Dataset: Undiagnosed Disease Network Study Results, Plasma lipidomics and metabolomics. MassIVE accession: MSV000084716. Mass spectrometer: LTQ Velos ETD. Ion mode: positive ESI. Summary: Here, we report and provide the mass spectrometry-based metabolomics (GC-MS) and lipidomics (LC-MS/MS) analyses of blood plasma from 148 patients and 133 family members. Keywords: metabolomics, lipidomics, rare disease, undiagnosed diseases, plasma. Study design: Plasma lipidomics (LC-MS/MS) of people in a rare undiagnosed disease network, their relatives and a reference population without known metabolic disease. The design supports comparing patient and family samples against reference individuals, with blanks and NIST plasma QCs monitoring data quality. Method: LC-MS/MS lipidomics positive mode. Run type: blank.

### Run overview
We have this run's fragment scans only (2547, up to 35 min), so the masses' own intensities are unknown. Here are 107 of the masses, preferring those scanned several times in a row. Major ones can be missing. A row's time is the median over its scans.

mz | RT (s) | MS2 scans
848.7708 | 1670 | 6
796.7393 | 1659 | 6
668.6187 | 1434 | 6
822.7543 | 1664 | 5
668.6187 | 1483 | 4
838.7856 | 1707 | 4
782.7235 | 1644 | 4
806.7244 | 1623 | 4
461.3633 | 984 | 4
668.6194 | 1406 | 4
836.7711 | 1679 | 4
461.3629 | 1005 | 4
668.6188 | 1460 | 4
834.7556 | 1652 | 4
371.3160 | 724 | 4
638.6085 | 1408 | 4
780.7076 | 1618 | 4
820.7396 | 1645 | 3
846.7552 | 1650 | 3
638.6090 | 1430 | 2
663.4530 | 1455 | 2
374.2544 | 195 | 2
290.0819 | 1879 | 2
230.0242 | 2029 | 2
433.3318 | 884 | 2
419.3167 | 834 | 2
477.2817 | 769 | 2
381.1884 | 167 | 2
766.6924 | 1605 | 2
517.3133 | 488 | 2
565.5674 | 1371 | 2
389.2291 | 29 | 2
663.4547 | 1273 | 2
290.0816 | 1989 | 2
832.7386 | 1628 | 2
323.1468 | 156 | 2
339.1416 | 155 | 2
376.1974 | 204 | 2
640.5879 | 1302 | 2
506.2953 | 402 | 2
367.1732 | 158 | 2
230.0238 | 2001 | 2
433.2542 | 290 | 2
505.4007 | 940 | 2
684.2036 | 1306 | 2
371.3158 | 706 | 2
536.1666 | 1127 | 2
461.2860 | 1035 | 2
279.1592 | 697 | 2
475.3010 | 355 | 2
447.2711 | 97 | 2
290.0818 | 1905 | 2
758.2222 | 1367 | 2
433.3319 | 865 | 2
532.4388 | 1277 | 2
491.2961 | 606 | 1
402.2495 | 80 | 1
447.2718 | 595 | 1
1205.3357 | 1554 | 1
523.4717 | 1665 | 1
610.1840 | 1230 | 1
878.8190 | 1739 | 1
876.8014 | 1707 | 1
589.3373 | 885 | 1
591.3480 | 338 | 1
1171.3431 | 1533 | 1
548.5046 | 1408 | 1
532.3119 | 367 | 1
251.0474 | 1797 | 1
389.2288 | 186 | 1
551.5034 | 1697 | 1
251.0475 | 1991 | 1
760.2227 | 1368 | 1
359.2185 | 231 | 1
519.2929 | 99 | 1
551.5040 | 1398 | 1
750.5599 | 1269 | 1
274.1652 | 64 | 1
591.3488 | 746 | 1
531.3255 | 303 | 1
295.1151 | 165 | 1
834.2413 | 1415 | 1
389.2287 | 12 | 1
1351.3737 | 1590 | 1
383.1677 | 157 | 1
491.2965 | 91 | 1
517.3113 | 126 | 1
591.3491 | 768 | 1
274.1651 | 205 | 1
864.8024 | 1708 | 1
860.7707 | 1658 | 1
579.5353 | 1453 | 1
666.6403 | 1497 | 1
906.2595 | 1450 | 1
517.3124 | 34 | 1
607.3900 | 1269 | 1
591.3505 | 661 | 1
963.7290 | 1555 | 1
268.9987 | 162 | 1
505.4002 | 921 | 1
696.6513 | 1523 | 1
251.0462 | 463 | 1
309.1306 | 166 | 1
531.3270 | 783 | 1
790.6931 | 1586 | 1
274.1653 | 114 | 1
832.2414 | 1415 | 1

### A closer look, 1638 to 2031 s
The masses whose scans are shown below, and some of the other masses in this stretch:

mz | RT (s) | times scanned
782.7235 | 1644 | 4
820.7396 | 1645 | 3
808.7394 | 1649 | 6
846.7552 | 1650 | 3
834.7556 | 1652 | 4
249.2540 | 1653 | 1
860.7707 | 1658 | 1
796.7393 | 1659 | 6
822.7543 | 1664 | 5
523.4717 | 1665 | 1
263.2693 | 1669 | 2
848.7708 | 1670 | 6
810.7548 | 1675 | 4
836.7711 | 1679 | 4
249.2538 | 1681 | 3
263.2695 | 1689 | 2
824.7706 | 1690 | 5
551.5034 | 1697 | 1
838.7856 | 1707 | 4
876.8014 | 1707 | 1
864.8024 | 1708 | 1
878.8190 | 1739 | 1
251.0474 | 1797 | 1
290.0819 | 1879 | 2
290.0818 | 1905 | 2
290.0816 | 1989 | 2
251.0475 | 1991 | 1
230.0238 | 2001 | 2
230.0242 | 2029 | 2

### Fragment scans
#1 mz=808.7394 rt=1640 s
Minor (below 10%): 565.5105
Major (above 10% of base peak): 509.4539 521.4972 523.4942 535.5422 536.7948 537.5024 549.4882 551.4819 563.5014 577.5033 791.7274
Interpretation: Level 3: TG 47:1 | C50H94O6 | [M+NH4]+.
Assigned peaks: 549.4882 = C35H65O4+

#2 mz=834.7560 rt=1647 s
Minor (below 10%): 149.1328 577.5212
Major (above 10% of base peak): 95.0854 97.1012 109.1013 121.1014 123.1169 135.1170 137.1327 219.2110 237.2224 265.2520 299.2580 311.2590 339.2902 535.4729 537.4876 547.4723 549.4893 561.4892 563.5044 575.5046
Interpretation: [M+NH4]+ of TG 49:2, C52H96O6 (rule-based lipid annotation). Sum composition; the individual chains are not resolved.
Assigned peaks: 95.0854 = C7H11+; 97.1012 = C7H13+; 109.1013 = C8H13+; 121.1014 = C9H13+; 123.1169 = C9H15+; 135.1170 = C10H15+; 137.1327 = C10H17+; 149.1328 = C11H17+; 219.2110 = C16H27+; 237.2224 = C16H29O+; 265.2520 = C18H33O+; 299.2580 = C18H35O3+; 311.2590 = C19H35O3+; 339.2902 = C21H39O3+; 535.4729 = C34H63O4+; 537.4876 = C34H65O4+; 547.4723 = C35H63O4+; 549.4893 = C35H65O4+; 561.4892 = C36H65O4+; 563.5044 = C36H67O4+; 575.5046 = C37H67O4+; 577.5212 = C37H69O4+

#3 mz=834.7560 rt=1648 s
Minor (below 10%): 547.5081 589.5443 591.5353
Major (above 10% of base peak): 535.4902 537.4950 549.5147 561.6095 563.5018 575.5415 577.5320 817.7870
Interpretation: The ion is C52H100NO6+.

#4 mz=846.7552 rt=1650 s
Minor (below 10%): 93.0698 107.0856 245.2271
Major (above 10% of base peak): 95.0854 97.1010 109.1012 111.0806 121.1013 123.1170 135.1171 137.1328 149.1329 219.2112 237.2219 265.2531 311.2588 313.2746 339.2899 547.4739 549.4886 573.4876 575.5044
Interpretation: [M+NH4]+ of TG 50:3, C53H96O6 (rule-based lipid annotation).
Assigned peaks: 93.0698 = C7H9+; 95.0854 = C7H11+; 97.1010 = C7H13+; 107.0856 = C8H11+; 109.1012 = C8H13+; 111.0806 = C7H11O+; 121.1013 = C9H13+; 123.1170 = C9H15+; 135.1171 = C10H15+; 137.1328 = C10H17+; 149.1329 = C11H17+; 219.2112 = C16H27+; 237.2219 = C16H29O+; 245.2271 = C18H29+; 265.2531 = C18H33O+; 311.2588 = C19H35O3+; 313.2746 = C19H37O3+; 339.2899 = C21H39O3+; 547.4739 = C35H63O4+; 549.4886 = C35H65O4+; 573.4876 = C37H65O4+; 575.5044 = C37H67O4+

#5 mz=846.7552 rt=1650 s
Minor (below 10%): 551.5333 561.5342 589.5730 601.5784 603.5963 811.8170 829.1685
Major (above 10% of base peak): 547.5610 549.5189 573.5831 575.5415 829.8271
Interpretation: The ion is C53H100NO6+. A better scan would help confirm this.

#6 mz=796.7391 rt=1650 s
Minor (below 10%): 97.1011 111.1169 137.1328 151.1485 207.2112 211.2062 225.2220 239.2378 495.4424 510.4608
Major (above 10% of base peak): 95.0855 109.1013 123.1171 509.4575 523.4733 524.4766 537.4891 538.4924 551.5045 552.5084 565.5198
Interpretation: [M+NH4]+ of TG 46:0, C49H94O6 (rule-based lipid annotation). Sum composition; the individual chains are not resolved.
Assigned peaks: 95.0855 = C7H11+; 97.1011 = C7H13+; 109.1013 = C8H13+; 111.1169 = C8H15+; 123.1171 = C9H15+; 137.1328 = C10H17+; 211.2062 = C14H27O+; 225.2220 = C15H29O+; 239.2378 = C16H31O+; 495.4424 = C31H59O4+; 509.4575 = C32H61O4+; 523.4733 = C33H63O4+; 537.4891 = C34H65O4+; 551.5045 = C35H67O4+; 565.5198 = C36H69O4+

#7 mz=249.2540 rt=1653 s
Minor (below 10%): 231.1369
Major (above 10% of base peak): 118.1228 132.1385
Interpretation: Fragments with one fitting formula: 132.1385 C7H18NO+, 118.1228 C6H16NO+.

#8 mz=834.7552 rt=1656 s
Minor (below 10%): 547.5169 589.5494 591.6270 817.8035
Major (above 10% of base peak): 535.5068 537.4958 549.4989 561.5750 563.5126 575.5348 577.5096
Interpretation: The ion is C52H100NO6+. A better scan would help confirm this.

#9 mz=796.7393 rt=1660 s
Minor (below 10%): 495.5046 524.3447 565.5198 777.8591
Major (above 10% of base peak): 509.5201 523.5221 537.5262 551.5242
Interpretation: Tentative composition C49H98NO6+. A better scan would help confirm this.

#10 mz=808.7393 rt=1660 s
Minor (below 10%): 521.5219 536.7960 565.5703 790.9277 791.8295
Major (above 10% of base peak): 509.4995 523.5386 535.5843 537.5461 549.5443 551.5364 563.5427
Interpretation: Tentative composition C50H98NO6+.

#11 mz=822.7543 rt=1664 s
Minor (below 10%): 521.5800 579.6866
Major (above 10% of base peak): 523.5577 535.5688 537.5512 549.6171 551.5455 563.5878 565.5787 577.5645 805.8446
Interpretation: Tentative composition C51H100NO6+. A better scan would help confirm this.

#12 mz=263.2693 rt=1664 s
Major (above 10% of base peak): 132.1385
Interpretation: Tentative composition C14H35N2O2+.
Assigned peaks: 132.1385 = C7H18NO+

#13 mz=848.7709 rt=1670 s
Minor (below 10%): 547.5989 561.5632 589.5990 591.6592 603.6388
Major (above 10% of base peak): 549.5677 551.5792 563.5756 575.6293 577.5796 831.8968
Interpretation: The ion is C53H102NO6+. A better scan would help confirm this.

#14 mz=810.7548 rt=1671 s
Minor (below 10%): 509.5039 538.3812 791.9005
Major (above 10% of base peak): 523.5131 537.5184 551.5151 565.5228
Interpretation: Tentative composition C50H100NO6+.

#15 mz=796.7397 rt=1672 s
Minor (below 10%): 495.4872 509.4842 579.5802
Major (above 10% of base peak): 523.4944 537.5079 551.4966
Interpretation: Tentative composition C49H98NO6+.

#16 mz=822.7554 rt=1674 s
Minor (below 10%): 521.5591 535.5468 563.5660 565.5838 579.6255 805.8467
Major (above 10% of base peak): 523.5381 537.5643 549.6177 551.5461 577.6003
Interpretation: Tentative composition C51H100NO6+. A better scan would help confirm this.

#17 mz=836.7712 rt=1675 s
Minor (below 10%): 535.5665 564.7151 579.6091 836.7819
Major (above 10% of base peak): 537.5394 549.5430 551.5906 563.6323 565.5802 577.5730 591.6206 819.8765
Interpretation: Tentative composition C52H102NO6+. A better scan would help confirm this.

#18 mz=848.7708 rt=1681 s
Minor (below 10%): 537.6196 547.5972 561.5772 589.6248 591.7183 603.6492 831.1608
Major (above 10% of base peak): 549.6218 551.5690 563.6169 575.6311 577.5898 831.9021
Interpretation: Tentative composition C53H102NO6+.

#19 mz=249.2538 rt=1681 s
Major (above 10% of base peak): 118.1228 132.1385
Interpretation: Fragments with one fitting formula: 132.1385 C7H18NO+, 118.1228 C6H16NO+.

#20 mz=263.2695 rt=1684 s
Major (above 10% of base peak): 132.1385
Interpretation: Tentative composition C14H35N2O2+.
Assigned peaks: 132.1385 = C7H18NO+

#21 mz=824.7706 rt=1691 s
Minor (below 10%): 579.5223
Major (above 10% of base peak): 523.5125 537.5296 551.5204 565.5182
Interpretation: Tentative composition C51H102NO6+.

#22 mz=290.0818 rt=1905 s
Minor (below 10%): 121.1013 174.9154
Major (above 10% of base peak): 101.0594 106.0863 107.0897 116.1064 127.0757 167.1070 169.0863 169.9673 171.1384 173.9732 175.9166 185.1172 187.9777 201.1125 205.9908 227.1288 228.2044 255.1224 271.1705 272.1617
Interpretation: Fragments with one fitting formula: 169.0863 C9H13O3+, 127.0757 C7H11O2+, 106.0863 C4H12NO2+, 101.0594 C5H9O2+.

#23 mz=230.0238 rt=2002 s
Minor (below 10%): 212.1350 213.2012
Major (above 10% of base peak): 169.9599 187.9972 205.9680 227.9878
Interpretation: Likely inorganic or metal-containing ion. A better scan would help confirm this.

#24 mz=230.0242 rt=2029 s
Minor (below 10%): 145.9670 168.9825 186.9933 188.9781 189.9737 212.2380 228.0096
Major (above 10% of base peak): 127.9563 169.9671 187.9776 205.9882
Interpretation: Likely inorganic or metal-containing ion.

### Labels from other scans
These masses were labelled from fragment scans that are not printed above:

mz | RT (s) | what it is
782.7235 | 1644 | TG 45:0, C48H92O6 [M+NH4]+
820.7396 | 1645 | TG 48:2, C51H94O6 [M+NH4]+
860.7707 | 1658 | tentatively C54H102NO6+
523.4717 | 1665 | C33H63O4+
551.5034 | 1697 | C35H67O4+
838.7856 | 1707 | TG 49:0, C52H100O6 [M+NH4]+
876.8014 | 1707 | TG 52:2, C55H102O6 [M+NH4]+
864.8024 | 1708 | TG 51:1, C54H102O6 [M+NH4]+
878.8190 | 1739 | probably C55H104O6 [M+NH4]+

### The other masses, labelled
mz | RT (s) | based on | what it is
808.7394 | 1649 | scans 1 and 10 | TG 47:1, C50H94O6 [M+NH4]+
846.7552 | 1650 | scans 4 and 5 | TG 50:3, C53H96O6 [M+NH4]+
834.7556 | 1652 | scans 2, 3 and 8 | TG 49:2, C52H96O6 [M+NH4]+
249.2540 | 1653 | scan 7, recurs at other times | no label (perhaps background, or a peak's tail)
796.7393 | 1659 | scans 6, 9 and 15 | TG 46:0, C49H94O6 [M+NH4]+
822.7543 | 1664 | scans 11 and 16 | tentatively C51H100NO6+
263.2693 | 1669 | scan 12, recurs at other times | tentatively C14H35N2O2+ (perhaps background, or a peak's tail)
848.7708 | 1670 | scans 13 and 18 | probably C53H102NO6+
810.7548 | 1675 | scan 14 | tentatively C50H100NO6+
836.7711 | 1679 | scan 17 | tentatively C52H102NO6+
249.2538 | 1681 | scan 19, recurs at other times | no label (perhaps background, or a peak's tail)
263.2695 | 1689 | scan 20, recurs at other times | tentatively C14H35N2O2+ (perhaps background, or a peak's tail)
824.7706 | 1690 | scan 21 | tentatively C51H102NO6+
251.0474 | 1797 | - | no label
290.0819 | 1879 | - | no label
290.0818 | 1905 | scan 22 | no label
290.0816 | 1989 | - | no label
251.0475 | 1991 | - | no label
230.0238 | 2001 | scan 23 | probably an inorganic or metal-containing ion
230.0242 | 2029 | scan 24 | probably an inorganic or metal-containing ion